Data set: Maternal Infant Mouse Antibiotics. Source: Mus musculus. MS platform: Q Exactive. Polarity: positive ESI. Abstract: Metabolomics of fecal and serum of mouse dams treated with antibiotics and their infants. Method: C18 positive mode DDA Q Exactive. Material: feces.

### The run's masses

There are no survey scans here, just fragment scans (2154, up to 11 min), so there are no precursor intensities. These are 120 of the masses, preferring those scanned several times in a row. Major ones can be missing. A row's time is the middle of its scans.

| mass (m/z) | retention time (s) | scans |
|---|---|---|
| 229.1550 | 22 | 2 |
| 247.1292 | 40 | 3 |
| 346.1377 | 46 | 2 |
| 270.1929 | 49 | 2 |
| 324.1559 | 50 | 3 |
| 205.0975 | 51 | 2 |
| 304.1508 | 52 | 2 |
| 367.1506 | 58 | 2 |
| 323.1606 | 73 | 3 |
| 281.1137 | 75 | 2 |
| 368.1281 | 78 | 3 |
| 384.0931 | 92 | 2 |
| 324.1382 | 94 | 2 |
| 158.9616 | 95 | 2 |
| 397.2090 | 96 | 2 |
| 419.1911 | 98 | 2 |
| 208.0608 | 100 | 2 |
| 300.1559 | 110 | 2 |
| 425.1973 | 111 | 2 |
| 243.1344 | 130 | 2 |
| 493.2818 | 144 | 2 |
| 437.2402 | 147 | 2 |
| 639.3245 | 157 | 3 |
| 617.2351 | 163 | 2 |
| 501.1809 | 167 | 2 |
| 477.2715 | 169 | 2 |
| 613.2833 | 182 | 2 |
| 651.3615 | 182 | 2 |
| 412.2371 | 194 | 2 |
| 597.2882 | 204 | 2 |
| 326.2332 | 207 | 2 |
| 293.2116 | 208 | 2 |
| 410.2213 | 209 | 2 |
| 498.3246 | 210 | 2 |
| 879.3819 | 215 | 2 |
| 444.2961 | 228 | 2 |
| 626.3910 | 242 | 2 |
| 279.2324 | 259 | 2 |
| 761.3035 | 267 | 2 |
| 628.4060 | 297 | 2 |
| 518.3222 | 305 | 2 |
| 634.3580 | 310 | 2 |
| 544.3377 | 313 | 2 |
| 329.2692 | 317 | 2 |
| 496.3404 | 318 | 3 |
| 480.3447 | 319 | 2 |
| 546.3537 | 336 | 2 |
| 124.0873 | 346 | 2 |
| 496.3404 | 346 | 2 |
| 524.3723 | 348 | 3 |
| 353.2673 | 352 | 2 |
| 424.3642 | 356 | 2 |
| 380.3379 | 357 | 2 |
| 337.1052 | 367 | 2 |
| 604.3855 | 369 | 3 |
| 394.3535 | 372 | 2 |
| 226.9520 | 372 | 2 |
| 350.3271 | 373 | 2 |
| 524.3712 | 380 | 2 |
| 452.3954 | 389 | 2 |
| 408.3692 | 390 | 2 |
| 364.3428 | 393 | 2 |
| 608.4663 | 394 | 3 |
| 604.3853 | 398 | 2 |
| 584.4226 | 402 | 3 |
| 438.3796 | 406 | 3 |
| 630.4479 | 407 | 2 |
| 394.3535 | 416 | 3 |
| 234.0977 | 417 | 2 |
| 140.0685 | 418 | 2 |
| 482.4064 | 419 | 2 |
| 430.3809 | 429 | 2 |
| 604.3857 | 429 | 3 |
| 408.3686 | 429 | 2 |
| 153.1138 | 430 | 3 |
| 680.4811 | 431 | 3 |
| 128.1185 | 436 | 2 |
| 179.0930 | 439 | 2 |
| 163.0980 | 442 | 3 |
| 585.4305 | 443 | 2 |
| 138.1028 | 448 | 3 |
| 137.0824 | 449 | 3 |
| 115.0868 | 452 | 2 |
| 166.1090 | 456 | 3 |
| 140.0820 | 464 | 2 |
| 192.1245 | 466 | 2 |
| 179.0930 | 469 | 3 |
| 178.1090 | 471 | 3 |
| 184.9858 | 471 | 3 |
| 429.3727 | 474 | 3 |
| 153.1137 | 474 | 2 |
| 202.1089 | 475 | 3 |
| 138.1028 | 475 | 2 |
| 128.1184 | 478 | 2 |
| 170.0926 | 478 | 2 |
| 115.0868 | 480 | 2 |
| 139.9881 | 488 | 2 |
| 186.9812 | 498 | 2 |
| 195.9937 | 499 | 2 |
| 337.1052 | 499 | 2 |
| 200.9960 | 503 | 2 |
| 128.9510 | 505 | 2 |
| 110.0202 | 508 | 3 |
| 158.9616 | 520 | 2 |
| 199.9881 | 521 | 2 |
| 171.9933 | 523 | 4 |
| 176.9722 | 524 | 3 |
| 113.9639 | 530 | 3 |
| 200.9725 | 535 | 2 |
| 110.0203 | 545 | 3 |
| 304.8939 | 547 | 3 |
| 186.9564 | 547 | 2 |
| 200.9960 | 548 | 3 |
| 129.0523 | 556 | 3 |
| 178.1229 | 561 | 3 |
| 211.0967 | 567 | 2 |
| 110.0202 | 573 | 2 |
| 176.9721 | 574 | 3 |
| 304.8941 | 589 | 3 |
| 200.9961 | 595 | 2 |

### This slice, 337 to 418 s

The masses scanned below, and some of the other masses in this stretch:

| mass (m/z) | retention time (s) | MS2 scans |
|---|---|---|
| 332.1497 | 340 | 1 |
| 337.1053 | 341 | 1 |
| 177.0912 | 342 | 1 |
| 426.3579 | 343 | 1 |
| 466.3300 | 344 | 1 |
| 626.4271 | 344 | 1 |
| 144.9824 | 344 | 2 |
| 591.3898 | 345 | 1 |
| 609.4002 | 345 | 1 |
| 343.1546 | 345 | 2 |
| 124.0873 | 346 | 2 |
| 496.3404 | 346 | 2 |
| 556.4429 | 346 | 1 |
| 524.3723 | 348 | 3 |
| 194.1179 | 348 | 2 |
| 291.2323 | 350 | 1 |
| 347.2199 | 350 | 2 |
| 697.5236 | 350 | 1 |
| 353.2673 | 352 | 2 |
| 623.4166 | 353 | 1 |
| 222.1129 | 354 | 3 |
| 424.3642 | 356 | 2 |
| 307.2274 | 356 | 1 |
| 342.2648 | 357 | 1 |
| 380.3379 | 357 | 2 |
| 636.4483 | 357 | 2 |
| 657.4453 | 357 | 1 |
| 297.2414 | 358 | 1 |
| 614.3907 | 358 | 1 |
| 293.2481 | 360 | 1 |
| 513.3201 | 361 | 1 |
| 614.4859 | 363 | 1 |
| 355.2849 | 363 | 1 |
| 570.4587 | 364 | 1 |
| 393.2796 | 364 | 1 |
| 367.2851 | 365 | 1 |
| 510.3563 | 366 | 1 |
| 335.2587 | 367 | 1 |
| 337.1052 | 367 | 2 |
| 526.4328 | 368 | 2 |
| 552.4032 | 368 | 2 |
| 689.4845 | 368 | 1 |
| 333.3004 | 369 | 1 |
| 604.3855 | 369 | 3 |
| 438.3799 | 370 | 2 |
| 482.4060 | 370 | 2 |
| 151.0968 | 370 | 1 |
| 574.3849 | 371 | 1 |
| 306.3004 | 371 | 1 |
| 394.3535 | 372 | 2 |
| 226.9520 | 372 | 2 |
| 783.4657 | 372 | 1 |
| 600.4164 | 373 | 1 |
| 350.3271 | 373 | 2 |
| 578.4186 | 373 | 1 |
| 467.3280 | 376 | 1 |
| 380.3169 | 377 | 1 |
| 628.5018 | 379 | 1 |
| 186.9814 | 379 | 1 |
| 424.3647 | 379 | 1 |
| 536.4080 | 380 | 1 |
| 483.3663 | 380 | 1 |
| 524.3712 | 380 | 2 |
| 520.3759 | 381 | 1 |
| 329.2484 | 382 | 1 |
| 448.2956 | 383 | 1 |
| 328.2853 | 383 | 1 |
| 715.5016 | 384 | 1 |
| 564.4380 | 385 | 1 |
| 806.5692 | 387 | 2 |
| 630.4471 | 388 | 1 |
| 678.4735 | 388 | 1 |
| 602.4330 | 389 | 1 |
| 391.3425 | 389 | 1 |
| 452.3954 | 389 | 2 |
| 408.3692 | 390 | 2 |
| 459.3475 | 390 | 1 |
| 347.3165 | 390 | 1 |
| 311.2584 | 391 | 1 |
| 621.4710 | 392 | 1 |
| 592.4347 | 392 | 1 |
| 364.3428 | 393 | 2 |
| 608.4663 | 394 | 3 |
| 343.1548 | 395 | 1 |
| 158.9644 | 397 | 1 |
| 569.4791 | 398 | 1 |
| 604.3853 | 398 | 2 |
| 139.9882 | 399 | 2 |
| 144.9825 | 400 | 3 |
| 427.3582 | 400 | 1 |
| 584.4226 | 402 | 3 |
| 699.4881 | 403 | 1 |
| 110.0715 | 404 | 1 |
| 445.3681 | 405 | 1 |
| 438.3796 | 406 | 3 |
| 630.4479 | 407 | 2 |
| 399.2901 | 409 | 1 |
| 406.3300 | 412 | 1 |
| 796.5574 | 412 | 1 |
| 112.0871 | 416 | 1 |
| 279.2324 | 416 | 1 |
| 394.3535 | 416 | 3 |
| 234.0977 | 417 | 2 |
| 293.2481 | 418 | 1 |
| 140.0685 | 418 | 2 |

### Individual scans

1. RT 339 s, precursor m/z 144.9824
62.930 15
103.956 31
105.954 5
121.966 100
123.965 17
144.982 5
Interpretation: Likely inorganic or metal-containing ion. (p = 0.80)

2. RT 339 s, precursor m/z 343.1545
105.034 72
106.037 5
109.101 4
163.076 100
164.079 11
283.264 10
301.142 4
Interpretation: Tentatively Di(propylene glycol) dibenzoate, CC(COCC(C)OC(=O)c1ccccc1)OC(=O)c1ccccc1 (C20H22O5, [M+H]+). (p = 0.59). Likely class: Benzene and substituted derivatives.
Peak formulas, by exact mass:
- m/z 105.034 C7H5O+
- m/z 109.101 C8H13+
- m/z 163.076 C10H11O2+
Structure candidates for C20H22O5 [M+H]+, most likely first:
- 0.59 Di(propylene glycol) dibenzoate, CC(COCC(C)OC(=O)c1ccccc1)OC(=O)c1ccccc1
- 0.11 2-(2-benzoyloxypropoxy)propyl benzoate, CC(COC(=O)c1ccccc1)OCC(C)OC(=O)c1ccccc1
- 0.10 3-(3-benzoyloxypropoxy)propyl benzoate, O=C(OCCCOCCCOC(=O)c1ccccc1)c1ccccc1
- 0.09 2-(1-benzoyloxypropan-2-yloxy)propyl benzoate, CC(COC(=O)c1ccccc1)OC(C)COC(=O)c1ccccc1
- 0.11 not listed

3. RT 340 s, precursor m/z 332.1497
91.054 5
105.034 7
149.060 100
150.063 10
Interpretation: Likely Diethylene glycol dibenzoate, O=C(OCCOCCOC(=O)c1ccccc1)c1ccccc1 or a close isomer (C18H18O5, [M+NH4]+). (p = 0.89). Likely class: Benzene and substituted derivatives.
Peak formulas, by exact mass:
- m/z 91.054 C7H7+
- m/z 105.034 C7H5O+
- m/z 149.060 C9H9O2+
Structure candidates for C18H18O5 [M+NH4]+, most likely first:
- 0.49 Diethylene glycol dibenzoate, O=C(OCCOCCOC(=O)c1ccccc1)c1ccccc1
- 0.51 not listed

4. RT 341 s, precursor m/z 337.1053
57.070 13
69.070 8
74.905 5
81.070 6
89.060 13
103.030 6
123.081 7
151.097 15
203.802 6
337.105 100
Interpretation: Elutes with scan 3, and together they fit one molecule, C18H18O5, as [M+NH4]+ there and [M+Na]+ here. So this ion is probably C18H18NaO5+.
Peak formulas, by exact mass:
- m/z 57.070 C4H9+
- m/z 69.070 C5H9+
- m/z 81.070 C6H9+
- m/z 123.081 C8H11O+
- m/z 337.105 C18H18NaO5+ precursor

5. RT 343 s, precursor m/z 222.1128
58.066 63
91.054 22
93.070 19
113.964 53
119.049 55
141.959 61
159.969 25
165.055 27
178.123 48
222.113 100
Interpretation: Tentative composition C12H16NO3+. (p = 0.85).
Peak formulas, by exact mass:
- m/z 58.066 C3H8N+
- m/z 91.054 C7H7+
- m/z 93.070 C7H9+
- m/z 119.049 C8H7O+
- m/z 165.055 C9H9O3+ (C3H7N lost)
- m/z 178.123 C11H16NO+ (CO2 lost)
- m/z 222.113 C12H16NO3+ precursor

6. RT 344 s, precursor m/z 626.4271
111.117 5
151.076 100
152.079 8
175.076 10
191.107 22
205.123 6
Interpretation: Likely formula C34H56O9 ([M+NH4]+, ion C34H60NO9+). (p = 0.98).
Peak formulas, by exact mass:
- m/z 111.117 C8H15+
- m/z 151.076 C9H11O2+
- m/z 175.076 C11H11O2+
- m/z 191.107 C12H15O2+
- m/z 205.123 C13H17O2+

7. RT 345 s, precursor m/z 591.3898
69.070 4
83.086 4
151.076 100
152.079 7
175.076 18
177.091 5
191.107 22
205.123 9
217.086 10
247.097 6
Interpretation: Elutes with scan 6, and together they fit one molecule, C34H56O9, as [M+NH4]+ there and [M+H-H2O]+ here. The ion is then C34H55O8+.
Peak formulas, by exact mass:
- m/z 69.070 C5H9+
- m/z 83.086 C6H11+
- m/z 151.076 C9H11O2+
- m/z 175.076 C11H11O2+
- m/z 177.091 C11H13O2+
- m/z 191.107 C12H15O2+
- m/z 205.123 C13H17O2+
- m/z 217.086 C13H13O3+
- m/z 247.097 C14H15O4+

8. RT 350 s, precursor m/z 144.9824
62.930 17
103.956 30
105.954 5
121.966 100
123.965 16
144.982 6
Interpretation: Likely inorganic or metal-containing ion. (p = 0.80)

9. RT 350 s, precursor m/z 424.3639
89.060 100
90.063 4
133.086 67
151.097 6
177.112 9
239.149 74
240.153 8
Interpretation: Likely Laureth-5, CCCCCCCCCCCCOCCOCCOCCOCCOCCO or a close isomer (C22H46O6, [M+NH4]+). (p = 0.78). Likely class: Organooxygen compounds.
Peak formulas, by exact mass:
- m/z 151.097 C6H15O4+
- m/z 239.149 C10H23O6+
Structure candidates for C22H46O6 [M+NH4]+, most likely first:
- 0.49 Laureth-5, CCCCCCCCCCCCOCCOCCOCCOCCOCCO
- 0.17 CCCCCCCCCCC(C)OCCOCCOCCOCCOCCO
- 0.09 CCCCCCCCCC(CC)OCCOCCOCCOCCOCCO
- 0.04 CCCCCCCC(CCCC)OCCOCCOCCOCCOCCO
- 0.21 not listed

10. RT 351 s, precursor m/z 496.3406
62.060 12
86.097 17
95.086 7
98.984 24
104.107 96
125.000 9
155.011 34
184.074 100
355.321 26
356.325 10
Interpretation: Composition C24H51NO7P+; not identified further. (p = 1.00). Likely class: Glycerophospholipids.
Peak formulas, by exact mass:
- m/z 62.060 C2H8NO+
- m/z 86.097 C5H12N+
- m/z 95.086 C7H11+
- m/z 98.984 H4O4P+
- m/z 104.107 C5H14NO+
- m/z 125.000 C2H6O4P+
- m/z 155.011 C3H8O5P+
- m/z 184.074 C5H15NO4P+
- m/z 355.321 C22H43O3+

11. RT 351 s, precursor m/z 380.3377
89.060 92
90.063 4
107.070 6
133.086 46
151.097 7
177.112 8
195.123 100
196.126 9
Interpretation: Tentatively 3,6,9,12-Tetraoxatetracosan-1-ol, CCCCCCCCCCCCOCCOCCOCCOCCO or a related isomer (C20H42O5, [M+NH4]+). (p = 0.69).
Peak formulas, by exact mass:
- m/z 107.070 C4H11O3+
- m/z 151.097 C6H15O4+
- m/z 195.123 C8H19O5+

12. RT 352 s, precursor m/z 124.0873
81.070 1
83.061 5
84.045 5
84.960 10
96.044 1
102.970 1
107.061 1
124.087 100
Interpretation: Tentative composition C6H10N3+. This spectrum alone may not be enough to confirm it.

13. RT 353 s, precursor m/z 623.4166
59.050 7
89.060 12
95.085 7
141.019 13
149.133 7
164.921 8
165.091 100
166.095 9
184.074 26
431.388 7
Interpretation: Tentative composition C35H59O9+. (p = 0.54).
Peak formulas, by exact mass:
- m/z 59.050 C3H7O+
- m/z 95.085 C7H11+
- m/z 141.019 C6H5O4+
- m/z 149.133 C11H17+
- m/z 165.091 C10H13O2+
- m/z 431.388 C29H51O2+

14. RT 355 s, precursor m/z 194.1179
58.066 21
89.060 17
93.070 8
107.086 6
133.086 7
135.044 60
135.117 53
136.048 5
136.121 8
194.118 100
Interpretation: Tentative composition C11H16NO2+. (p = 0.80).
Peak formulas, by exact mass:
- m/z 58.066 C3H8N+
- m/z 93.070 C7H9+
- m/z 107.086 C8H11+ (C3H5NO2 lost)
- m/z 135.044 C8H7O2+ (C3H9N lost)
- m/z 135.117 C10H15+ (CHNO2 lost)
- m/z 194.118 C11H16NO2+ precursor

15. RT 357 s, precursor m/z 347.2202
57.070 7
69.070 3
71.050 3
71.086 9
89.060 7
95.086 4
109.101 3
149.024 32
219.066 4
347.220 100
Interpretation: Tentative composition C19H32NaO4+. This scan alone may not settle the call.

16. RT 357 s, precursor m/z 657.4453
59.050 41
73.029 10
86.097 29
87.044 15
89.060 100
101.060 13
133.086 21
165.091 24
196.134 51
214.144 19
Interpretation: Enniatin B, CC(C)C1OC(=O)C(C(C)C)N(C)C(=O)C(C(C)C)OC(=O)C(C(C)C)N(C)C(=O)C(C(C)C)OC(=O)C(C(C)C)N(C)C1=O or a close isomer (C33H57N3O9, [M+NH4]+). (p = 0.96). Likely class: Peptidomimetics.
Peak formulas, by exact mass:
- m/z 59.050 C3H7O+
- m/z 73.029 C3H5O2+
- m/z 86.097 C5H12N+
- m/z 87.044 C4H7O2+
- m/z 101.060 C5H9O2+
- m/z 165.091 C10H13O2+
- m/z 196.134 C11H18NO2+
- m/z 214.144 C11H20NO3+
Structure candidates for C33H57N3O9 [M+NH4]+, most likely first:
- 0.34 Enniatin B, CC(C)C1OC(=O)C(C(C)C)N(C)C(=O)C(C(C)C)OC(=O)C(C(C)C)N(C)C(=O)C(C(C)C)OC(=O)C(C(C)C)N(C)C1=O
- 0.66 not listed

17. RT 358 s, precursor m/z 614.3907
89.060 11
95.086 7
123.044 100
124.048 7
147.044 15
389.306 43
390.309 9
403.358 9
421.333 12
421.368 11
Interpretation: Likely formula C32H52O10 ([M+NH4]+, ion C32H56NO10+). (p = 0.95).
Peak formulas, by exact mass:
- m/z 89.060 C4H9O2+
- m/z 95.086 C7H11+
- m/z 123.044 C7H7O2+
- m/z 147.044 C9H7O2+
- m/z 389.306 C25H41O3+
- m/z 403.358 C27H47O2+
- m/z 421.333 C26H45O4+
- m/z 421.368 C27H49O3+

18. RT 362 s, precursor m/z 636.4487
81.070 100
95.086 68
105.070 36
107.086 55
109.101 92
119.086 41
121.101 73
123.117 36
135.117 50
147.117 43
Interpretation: Likely formula C36H58O8 ([M+NH4]+, ion C36H62NO8+). (p = 0.87).
Peak formulas, by exact mass:
- m/z 81.070 C6H9+
- m/z 95.086 C7H11+
- m/z 105.070 C8H9+
- m/z 107.086 C8H11+
- m/z 109.101 C8H13+
- m/z 119.086 C9H11+
- m/z 121.101 C9H13+
- m/z 123.117 C9H15+
- m/z 135.117 C10H15+
- m/z 147.117 C11H15+

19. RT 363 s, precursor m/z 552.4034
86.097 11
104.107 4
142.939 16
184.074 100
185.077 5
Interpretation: lysophosphatidylcholine; LPC 20:0; C28H58NO7P; [M+H]+.
Peak formulas, by exact mass:
- m/z 86.097 C5H12N+
- m/z 104.107 C5H14NO+
- m/z 184.074 C5H15NO4P+

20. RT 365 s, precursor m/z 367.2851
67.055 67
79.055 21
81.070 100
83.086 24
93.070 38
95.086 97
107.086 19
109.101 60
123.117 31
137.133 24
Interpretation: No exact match. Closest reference: FA 20:3;O2 ([M+H]+ 339.2530), shifted by +28.0313 (+C2H4). Ion C22H39O4+, neutral C22H38O4. The link is tentative.
Peak formulas, by exact mass:
- m/z 67.055 C5H7+
- m/z 79.055 C6H7+
- m/z 81.070 C6H9+
- m/z 83.086 C6H11+
- m/z 93.070 C7H9+
- m/z 95.086 C7H11+
- m/z 107.086 C8H11+
- m/z 109.101 C8H13+
- m/z 123.117 C9H15+
- m/z 137.133 C10H17+

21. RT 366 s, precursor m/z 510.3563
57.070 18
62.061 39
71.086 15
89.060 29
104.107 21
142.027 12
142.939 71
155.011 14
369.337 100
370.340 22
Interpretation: Composition C25H53NO7P+; not identified further. (p = 1.00). Likely class: Glycerophospholipids.
Peak formulas, by exact mass:
- m/z 57.070 C4H9+
- m/z 62.061 C2H8NO+
- m/z 71.086 C5H11+
- m/z 104.107 C5H14NO+
- m/z 142.027 C2H9NO4P+
- m/z 155.011 C3H8O5P+
- m/z 369.337 C23H45O3+

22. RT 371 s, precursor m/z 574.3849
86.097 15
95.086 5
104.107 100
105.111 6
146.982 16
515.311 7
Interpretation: Elutes with scan 19, and the two masses fit one molecule, C28H58NO7P, as [M+H]+ there and [M+Na]+ here. The ion is then C28H58NNaO7P+.
Peak formulas, by exact mass:
- m/z 86.097 C5H12N+
- m/z 95.086 C7H11+
- m/z 104.107 C5H14NO+
- m/z 146.982 C2H5NaO4P+
- m/z 515.311 C25H49NaO7P+ (C3H9N lost)

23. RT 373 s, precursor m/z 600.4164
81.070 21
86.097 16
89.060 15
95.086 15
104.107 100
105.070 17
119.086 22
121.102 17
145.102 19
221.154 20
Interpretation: By mass alone: 145.102 C11H13+, 121.102 C9H13+, 119.086 C9H11+, 105.070 C8H9+, 104.107 C5H14NO+, 95.086 C7H11+, 89.060 C4H9O2+, 86.097 C5H12N+, 81.070 C6H9+. Often a marker: 104.107 (choline), 86.097 (leucine or isoleucine immonium); isomers are possible. No confident formula. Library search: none.

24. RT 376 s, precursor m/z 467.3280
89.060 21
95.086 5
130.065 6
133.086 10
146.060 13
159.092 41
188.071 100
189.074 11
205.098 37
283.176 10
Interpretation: Level 3: C29H42N2O3 | [M+H]+ | FA 18:2 amide of tryptophan or isomer.
Peak formulas, by exact mass:
- m/z 95.086 C7H11+
- m/z 130.065 C9H8N+
- m/z 146.060 C9H8NO+
- m/z 159.092 C10H11N2+
- m/z 188.071 C11H10NO2+
- m/z 205.098 C11H13N2O2+

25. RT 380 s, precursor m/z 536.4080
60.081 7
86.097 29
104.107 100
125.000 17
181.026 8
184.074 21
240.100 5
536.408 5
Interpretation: Likely the lipid LPC O-20:1 (C28H58NO6P, [M+H]+). (p = 0.86).
Peak formulas, by exact mass:
- m/z 60.081 C3H10N+
- m/z 86.097 C5H12N+
- m/z 104.107 C5H14NO+
- m/z 125.000 C2H6O4P+
- m/z 181.026 C5H10O5P+
- m/z 184.074 C5H15NO4P+
- m/z 240.100 C8H19NO5P+
- m/z 536.408 C28H59NO6P+ precursor

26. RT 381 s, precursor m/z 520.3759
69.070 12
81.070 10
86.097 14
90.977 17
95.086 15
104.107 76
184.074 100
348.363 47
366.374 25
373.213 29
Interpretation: Composition C27H55NO6P+; not identified further. (p = 0.95). Likely class: Glycerophospholipids.
Peak formulas, by exact mass:
- m/z 69.070 C5H9+
- m/z 81.070 C6H9+
- m/z 86.097 C5H12N+
- m/z 95.086 C7H11+
- m/z 104.107 C5H14NO+
- m/z 184.074 C5H15NO4P+
- m/z 348.363 C24H46N+
- m/z 366.374 C24H48NO+

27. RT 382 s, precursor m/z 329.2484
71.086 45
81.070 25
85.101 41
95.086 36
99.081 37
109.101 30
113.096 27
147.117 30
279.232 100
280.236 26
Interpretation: Composition C22H33O2+; not identified further. (p = 1.00).
Peak formulas, by exact mass:
- m/z 71.086 C5H11+
- m/z 81.070 C6H9+
- m/z 85.101 C6H13+
- m/z 95.086 C7H11+
- m/z 99.081 C6H11O+
- m/z 109.101 C8H13+
- m/z 113.096 C7H13O+
- m/z 147.117 C11H15+
- m/z 279.232 C18H31O2+ (C4H2 lost)

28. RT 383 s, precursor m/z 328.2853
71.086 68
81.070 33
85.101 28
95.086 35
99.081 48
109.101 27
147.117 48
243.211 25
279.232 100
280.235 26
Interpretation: Composition C19H38NO3+; not identified further. (p = 1.00).
Peak formulas, by exact mass:
- m/z 71.086 C5H11+
- m/z 81.070 C6H9+
- m/z 85.101 C6H13+
- m/z 95.086 C7H11+
- m/z 99.081 C6H11O+
- m/z 109.101 C8H13+
- m/z 147.117 C11H15+
- m/z 243.211 C18H27+
- m/z 279.232 C18H31O2+

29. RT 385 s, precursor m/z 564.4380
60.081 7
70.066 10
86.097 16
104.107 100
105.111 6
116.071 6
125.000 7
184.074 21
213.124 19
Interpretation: Likely formula C30H62NO6P ([M+H]+, ion C30H63NO6P+). (p = 0.90). Likely class: Glycerophospholipids.
Peak formulas, by exact mass:
- m/z 60.081 C3H10N+
- m/z 70.066 C4H8N+
- m/z 86.097 C5H12N+
- m/z 104.107 C5H14NO+
- m/z 116.071 C5H10NO2+
- m/z 125.000 C2H6O4P+
- m/z 184.074 C5H15NO4P+

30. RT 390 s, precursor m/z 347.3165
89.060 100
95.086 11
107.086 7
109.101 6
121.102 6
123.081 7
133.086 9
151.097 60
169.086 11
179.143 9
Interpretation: Likely 2-[2-(2-tetradecoxyethoxy)ethoxy]ethanol, CCCCCCCCCCCCCCOCCOCCOCCO or a close isomer (C20H42O4, [M+H]+). (p = 0.71).
Peak formulas, by exact mass:
- m/z 95.086 C7H11+
- m/z 107.086 C8H11+
- m/z 109.101 C8H13+
- m/z 121.102 C9H13+
- m/z 123.081 C8H11O+
- m/z 151.097 C6H15O4+
- m/z 179.143 C12H19O+

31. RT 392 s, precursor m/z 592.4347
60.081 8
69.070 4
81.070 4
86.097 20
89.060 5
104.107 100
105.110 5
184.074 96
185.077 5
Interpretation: [M+H]+ of LPC 23:1, C31H62NO7P (rule-based lipid annotation).
Peak formulas, by exact mass:
- m/z 60.081 C3H10N+
- m/z 69.070 C5H9+
- m/z 81.070 C6H9+
- m/z 86.097 C5H12N+
- m/z 104.107 C5H14NO+
- m/z 184.074 C5H15NO4P+

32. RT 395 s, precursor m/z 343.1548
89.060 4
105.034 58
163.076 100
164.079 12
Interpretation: Tentatively Di(propylene glycol) dibenzoate, CC(COCC(C)OC(=O)c1ccccc1)OC(=O)c1ccccc1 (C20H22O5, [M+H]+). (p = 0.60).
Peak formulas, by exact mass:
- m/z 105.034 C7H5O+
- m/z 163.076 C10H11O2+
Structure candidates for C20H22O5 [M+H]+, most likely first:
- 0.60 Di(propylene glycol) dibenzoate, CC(COCC(C)OC(=O)c1ccccc1)OC(=O)c1ccccc1
- 0.11 2-(2-benzoyloxypropoxy)propyl benzoate, CC(COC(=O)c1ccccc1)OCC(C)OC(=O)c1ccccc1
- 0.10 3-(3-benzoyloxypropoxy)propyl benzoate, O=C(OCCCOCCCOC(=O)c1ccccc1)c1ccccc1
- 0.09 2-(1-benzoyloxypropan-2-yloxy)propyl benzoate, CC(COC(=O)c1ccccc1)OC(C)COC(=O)c1ccccc1
- 0.10 not listed

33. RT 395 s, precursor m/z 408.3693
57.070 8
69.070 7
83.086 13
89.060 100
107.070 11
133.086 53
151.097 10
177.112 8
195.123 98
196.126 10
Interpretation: Tentatively 2-[2-[2-(2-tetradecoxyethoxy)ethoxy]ethoxy]ethanol, CCCCCCCCCCCCCCOCCOCCOCCOCCO or a related isomer (C22H46O5, [M+NH4]+). (p = 0.62). Likely class: Organooxygen compounds.
Peak formulas, by exact mass:
- m/z 57.070 C4H9+
- m/z 69.070 C5H9+
- m/z 83.086 C6H11+
- m/z 107.070 C4H11O3+
- m/z 151.097 C6H15O4+
- m/z 195.123 C8H19O5+

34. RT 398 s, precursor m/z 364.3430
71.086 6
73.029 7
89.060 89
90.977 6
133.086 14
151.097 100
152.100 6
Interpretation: Comes out with scan 30, and the two masses fit one molecule, C20H42O4, as [M+H]+ there and [M+NH4]+ here. Tentatively 2-[2-(2-tetradecoxyethoxy)ethoxy]ethanol, CCCCCCCCCCCCCCOCCOCCOCCO or a related isomer (C20H42O4, [M+NH4]+). (p = 0.51). Likely class: Organooxygen compounds.
Peak formulas, by exact mass:
- m/z 71.086 C5H11+
- m/z 73.029 C3H5O2+
- m/z 151.097 C6H15O4+

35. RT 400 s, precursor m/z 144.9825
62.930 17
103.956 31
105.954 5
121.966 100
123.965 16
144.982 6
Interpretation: Likely inorganic or metal-containing ion. (p = 0.80)

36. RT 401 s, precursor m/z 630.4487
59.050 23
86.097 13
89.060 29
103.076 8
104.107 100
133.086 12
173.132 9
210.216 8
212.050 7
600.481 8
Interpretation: A weak lead: LPC 24:0, C32H66NO7P, [M+Na]+. This ion alone may not settle the call. (p = 0.54).
Peak formulas, by exact mass:
- m/z 59.050 C3H7O+
- m/z 86.097 C5H12N+
- m/z 103.076 C5H11O2+
- m/z 104.107 C5H14NO+
- m/z 173.132 C13H17+

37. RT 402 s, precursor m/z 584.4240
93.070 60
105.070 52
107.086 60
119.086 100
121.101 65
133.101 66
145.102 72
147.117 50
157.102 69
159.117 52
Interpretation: By mass alone: 159.117 C12H15+, 157.102 C12H13+, 147.117 C11H15+, 145.102 C11H13+, 133.101 C10H13+, 121.101 C9H13+, 119.086 C9H11+, 107.086 C8H11+, 105.070 C8H9+, 93.070 C7H9+. No confident formula. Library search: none.

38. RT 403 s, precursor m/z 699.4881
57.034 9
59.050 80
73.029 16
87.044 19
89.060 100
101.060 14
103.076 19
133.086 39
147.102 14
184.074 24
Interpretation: By mass alone: 147.102 C7H15O3+, 133.086 C6H13O3+, 103.076 C5H11O2+, 101.060 C5H9O2+, 89.060 C4H9O2+, 87.044 C4H7O2+, 73.029 C3H5O2+, 59.050 C3H7O+, 57.034 C3H5O+. Often a marker: 133.086 (polyethylene glycol unit), 89.060 (polyethylene glycol unit); isomers are possible. Tentative formulas, best first: C35H71O13+ 0.30. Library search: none.

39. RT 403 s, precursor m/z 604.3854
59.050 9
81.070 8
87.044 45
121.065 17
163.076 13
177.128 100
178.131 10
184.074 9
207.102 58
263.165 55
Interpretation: Likely Cc1cc(CCC(=O)OCCOCCOCCOC(=O)CCc2cc(C)c(O)c(C(C)(C)C)c2)cc(C(C)(C)C)c1O (C34H50O8, [M+NH4]+). (p = 0.84). Likely class: Benzene and substituted derivatives.
Peak formulas, by exact mass:
- m/z 59.050 C3H7O+
- m/z 81.070 C6H9+
- m/z 87.044 C4H7O2+
- m/z 121.065 C8H9O+
- m/z 163.076 C10H11O2+
- m/z 177.128 C12H17O+
- m/z 207.102 C12H15O3+
- m/z 263.165 C16H23O3+
Structure candidates for C34H50O8 [M+NH4]+, most likely first:
- 0.84 Cc1cc(CCC(=O)OCCOCCOCCOC(=O)CCc2cc(C)c(O)c(C(C)(C)C)c2)cc(C(C)(C)C)c1O
- 0.16 not listed

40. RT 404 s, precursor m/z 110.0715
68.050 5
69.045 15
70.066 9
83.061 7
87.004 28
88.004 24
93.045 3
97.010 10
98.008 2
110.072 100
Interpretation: Composition C5H8N3+; not identified further. This scan alone may not settle the call.

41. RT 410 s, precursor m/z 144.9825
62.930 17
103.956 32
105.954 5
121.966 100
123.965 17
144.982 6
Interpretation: Likely inorganic or metal-containing ion. (p = 0.80)

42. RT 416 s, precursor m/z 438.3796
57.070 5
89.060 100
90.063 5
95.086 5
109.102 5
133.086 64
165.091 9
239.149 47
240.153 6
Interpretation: Likely formula C23H48O6 ([M+NH4]+, ion C23H52NO6+). (p = 0.88). Likely class: Organooxygen compounds.
Peak formulas, by exact mass:
- m/z 57.070 C4H9+
- m/z 95.086 C7H11+
- m/z 109.102 C8H13+
- m/z 165.091 C10H13O2+
- m/z 239.149 C10H23O6+
Structure candidates for C23H48O6 [M+NH4]+, most likely first:
- 0.13 2-[2-[2-[2-(2-tridecoxyethoxy)ethoxy]ethoxy]ethoxy]ethanol, CCCCCCCCCCCCCOCCOCCOCCOCCOCCO
- 0.08 CCCCCCCCCCCC(C)OCCOCCOCCOCCOCCO (in silico)
- 0.03 CCCCCCCC(CCCCC)OCCOCCOCCOCCOCCO
- 0.76 not listed

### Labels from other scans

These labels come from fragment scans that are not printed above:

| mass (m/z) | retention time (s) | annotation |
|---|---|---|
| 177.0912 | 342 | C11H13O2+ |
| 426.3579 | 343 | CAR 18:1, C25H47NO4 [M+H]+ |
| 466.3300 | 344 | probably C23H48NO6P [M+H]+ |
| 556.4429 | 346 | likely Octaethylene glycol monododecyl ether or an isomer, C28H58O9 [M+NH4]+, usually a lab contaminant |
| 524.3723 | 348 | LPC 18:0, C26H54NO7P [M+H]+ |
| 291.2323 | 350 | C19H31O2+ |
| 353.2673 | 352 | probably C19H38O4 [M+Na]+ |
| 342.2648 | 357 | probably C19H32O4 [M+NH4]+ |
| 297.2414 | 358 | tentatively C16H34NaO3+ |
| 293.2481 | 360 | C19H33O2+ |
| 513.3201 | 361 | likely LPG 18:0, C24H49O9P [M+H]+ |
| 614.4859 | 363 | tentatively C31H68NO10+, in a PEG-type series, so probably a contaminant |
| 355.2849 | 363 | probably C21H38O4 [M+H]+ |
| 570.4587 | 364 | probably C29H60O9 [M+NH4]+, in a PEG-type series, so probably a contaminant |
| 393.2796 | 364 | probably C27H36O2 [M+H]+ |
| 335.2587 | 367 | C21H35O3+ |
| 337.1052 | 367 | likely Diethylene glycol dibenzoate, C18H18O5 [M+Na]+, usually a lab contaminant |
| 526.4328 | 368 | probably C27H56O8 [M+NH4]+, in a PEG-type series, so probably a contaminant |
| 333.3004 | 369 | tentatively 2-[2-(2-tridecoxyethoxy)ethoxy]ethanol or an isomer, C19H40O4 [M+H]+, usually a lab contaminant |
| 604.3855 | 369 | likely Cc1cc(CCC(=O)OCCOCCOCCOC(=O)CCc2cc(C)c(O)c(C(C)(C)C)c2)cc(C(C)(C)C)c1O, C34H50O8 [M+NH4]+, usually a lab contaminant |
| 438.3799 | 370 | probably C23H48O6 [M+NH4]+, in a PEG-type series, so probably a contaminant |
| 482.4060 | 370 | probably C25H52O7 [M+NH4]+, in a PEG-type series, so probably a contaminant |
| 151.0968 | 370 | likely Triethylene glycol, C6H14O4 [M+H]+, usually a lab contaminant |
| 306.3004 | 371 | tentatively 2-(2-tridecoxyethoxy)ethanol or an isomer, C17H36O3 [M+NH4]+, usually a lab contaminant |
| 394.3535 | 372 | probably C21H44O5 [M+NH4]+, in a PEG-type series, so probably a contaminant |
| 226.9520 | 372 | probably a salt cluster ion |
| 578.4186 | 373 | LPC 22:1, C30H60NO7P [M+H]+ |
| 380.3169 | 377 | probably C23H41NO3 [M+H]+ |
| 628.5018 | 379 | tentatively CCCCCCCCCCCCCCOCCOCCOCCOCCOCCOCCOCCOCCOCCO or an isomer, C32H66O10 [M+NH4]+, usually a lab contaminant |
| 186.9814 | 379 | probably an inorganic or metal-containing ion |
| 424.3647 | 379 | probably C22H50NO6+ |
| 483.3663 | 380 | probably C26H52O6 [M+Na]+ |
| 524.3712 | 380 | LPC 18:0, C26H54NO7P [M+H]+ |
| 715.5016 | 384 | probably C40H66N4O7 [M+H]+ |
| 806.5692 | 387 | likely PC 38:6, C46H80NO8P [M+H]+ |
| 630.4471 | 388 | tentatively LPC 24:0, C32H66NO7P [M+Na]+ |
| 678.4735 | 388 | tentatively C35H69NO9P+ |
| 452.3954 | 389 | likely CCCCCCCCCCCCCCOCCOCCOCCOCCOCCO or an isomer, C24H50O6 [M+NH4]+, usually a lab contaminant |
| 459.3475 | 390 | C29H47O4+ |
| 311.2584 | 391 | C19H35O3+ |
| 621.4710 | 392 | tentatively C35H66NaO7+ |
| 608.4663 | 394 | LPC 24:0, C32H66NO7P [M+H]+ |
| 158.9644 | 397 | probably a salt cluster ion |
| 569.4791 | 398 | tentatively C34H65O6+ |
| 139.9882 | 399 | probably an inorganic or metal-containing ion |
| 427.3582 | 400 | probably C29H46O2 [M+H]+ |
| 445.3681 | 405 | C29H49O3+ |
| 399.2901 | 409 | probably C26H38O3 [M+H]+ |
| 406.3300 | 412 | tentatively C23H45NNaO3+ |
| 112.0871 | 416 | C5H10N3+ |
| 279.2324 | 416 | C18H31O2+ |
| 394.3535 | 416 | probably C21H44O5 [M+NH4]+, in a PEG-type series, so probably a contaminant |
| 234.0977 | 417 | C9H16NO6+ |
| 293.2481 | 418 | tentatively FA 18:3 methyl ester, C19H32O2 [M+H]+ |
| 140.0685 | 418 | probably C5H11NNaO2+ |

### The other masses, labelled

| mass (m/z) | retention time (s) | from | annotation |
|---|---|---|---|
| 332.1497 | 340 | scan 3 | likely Diethylene glycol dibenzoate or an isomer, C18H18O5 [M+NH4]+, usually a lab contaminant |
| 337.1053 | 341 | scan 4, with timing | probably [M+Na]+ of the molecule that gives 332.1497 (likely Diethylene glycol dibenzoate or an isomer), usually a lab contaminant |
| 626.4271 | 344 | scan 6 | probably C34H56O9 [M+NH4]+ |
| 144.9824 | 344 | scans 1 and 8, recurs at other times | probably an inorganic or metal-containing ion (perhaps background, or a peak's tail) |
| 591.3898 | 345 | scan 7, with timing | probably [M+H-H2O]+ of the molecule that gives 626.4271 (C34H56O9) |
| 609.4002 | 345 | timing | probably [M+H]+ of the molecule that gives 626.4271 (C34H56O9) |
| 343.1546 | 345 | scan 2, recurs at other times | tentatively Di(propylene glycol) dibenzoate, C20H22O5 [M+H]+, usually a lab contaminant (perhaps background, or a peak's tail) |
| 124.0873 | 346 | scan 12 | tentatively C6H10N3+ |
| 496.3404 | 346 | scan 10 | C24H51NO7P+ |
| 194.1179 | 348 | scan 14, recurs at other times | tentatively C11H16NO2+ (perhaps background, or a peak's tail) |
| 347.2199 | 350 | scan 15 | tentatively C19H32NaO4+ |
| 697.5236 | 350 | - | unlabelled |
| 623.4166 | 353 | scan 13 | tentatively C35H59O9+ |
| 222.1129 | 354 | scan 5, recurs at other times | tentatively C12H16NO3+ (perhaps background, or a peak's tail) |
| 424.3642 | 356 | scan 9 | likely Laureth-5 or an isomer, C22H46O6 [M+NH4]+, usually a lab contaminant |
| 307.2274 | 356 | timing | probably [M+H-H2O]+ of the molecule that gives 342.2648 (C19H32O4) |
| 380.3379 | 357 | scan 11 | tentatively 3,6,9,12-Tetraoxatetracosan-1-ol or an isomer, C20H42O5 [M+NH4]+, usually a lab contaminant |
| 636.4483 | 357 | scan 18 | probably C36H58O8 [M+NH4]+ |
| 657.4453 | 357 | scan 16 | Enniatin B or an isomer, C33H57N3O9 [M+NH4]+ |
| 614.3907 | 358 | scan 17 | probably C32H52O10 [M+NH4]+ |
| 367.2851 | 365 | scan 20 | probably C22H38O4 [M+H]+ |
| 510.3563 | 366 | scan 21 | C25H53NO7P+ |
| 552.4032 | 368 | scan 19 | LPC 20:0, C28H58NO7P [M+H]+ |
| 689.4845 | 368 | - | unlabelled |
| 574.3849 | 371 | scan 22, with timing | probably [M+Na]+ of the molecule that gives 552.4032 (LPC 20:0) |
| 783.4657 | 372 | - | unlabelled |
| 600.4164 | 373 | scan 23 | unlabelled |
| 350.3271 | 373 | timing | probably [M+NH4]+ of the molecule that gives 333.3004 (tentatively 2-[2-(2-tridecoxyethoxy)ethoxy]ethanol or an isomer), usually a lab contaminant |
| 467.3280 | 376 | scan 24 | tentatively FA 18:2 amide of tryptophan or an isomer, C29H42N2O3 [M+H]+ |
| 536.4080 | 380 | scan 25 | likely LPC O-20:1, C28H58NO6P [M+H]+ |
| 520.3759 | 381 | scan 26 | C27H55NO6P+ |
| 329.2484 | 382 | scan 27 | C22H33O2+ |
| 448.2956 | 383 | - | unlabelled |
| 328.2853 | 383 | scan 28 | C19H38NO3+ |
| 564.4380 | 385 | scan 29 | probably C30H62NO6P [M+H]+ |
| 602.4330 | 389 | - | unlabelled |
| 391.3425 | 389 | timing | probably [M+H]+ of the molecule that gives 408.3692 (C22H46O5), usually a lab contaminant |
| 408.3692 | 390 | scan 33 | tentatively 2-[2-[2-(2-tetradecoxyethoxy)ethoxy]ethoxy]ethanol or an isomer, C22H46O5 [M+NH4]+, usually a lab contaminant |
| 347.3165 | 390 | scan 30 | likely 2-[2-(2-tetradecoxyethoxy)ethoxy]ethanol or an isomer, C20H42O4 [M+H]+, usually a lab contaminant |
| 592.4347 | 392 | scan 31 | LPC 23:1, C31H62NO7P [M+H]+ |
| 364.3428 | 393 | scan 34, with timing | probably [M+NH4]+ of the molecule that gives 347.3165 (likely 2-[2-(2-tetradecoxyethoxy)ethoxy]ethanol or an isomer), usually a lab contaminant |
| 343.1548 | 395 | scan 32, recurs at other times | tentatively Di(propylene glycol) dibenzoate, C20H22O5 [M+H]+, usually a lab contaminant (perhaps background, or a peak's tail) |
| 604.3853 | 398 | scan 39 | likely Cc1cc(CCC(=O)OCCOCCOCCOC(=O)CCc2cc(C)c(O)c(C(C)(C)C)c2)cc(C(C)(C)C)c1O, C34H50O8 [M+NH4]+, usually a lab contaminant |
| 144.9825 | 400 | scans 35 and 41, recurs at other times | probably an inorganic or metal-containing ion (perhaps background, or a peak's tail) |
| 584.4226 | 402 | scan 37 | unlabelled |
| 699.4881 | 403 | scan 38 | unlabelled |
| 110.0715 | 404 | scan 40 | probably C5H8N3+ |
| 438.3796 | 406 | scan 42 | probably C23H48O6 [M+NH4]+, in a PEG-type series, so probably a contaminant |
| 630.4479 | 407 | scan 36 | tentatively LPC 24:0, C32H66NO7P [M+Na]+ |
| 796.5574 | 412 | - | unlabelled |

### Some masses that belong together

- At 340 s, 2 masses probably come from one molecule, likely Diethylene glycol dibenzoate or an isomer (C18H18O5), usually a lab contaminant: 332.1497 [M+NH4]+ and 337.1053 [M+Na]+.
- At 344 s, 3 masses probably come from one molecule, C34H56O9: 626.4271 [M+NH4]+, 609.4002 [M+H]+ and 591.3898 [M+H-H2O]+.
- At 357 s, 2 masses probably come from one molecule, C19H32O4: 342.2648 [M+NH4]+ and 307.2274 [M+H-H2O]+.
- At 368 s, 2 masses probably come from one molecule, LPC 20:0 (C28H58NO7P): 552.4032 [M+H]+ and 574.3849 [M+Na]+.
- At 369 s, 2 masses probably come from one molecule, tentatively 2-[2-(2-tridecoxyethoxy)ethoxy]ethanol or an isomer (C19H40O4), usually a lab contaminant: 333.3004 [M+H]+ and 350.3271 [M+NH4]+.
- At 390 s, 2 masses probably come from one molecule, tentatively 2-[2-[2-(2-tetradecoxyethoxy)ethoxy]ethoxy]ethanol or an isomer (C22H46O5), usually a lab contaminant: 408.3692 [M+NH4]+ and 391.3425 [M+H]+.
- At 390 s, 2 masses probably come from one molecule, likely 2-[2-(2-tetradecoxyethoxy)ethoxy]ethanol or an isomer (C20H42O4), usually a lab contaminant: 347.3165 [M+H]+ and 364.3428 [M+NH4]+.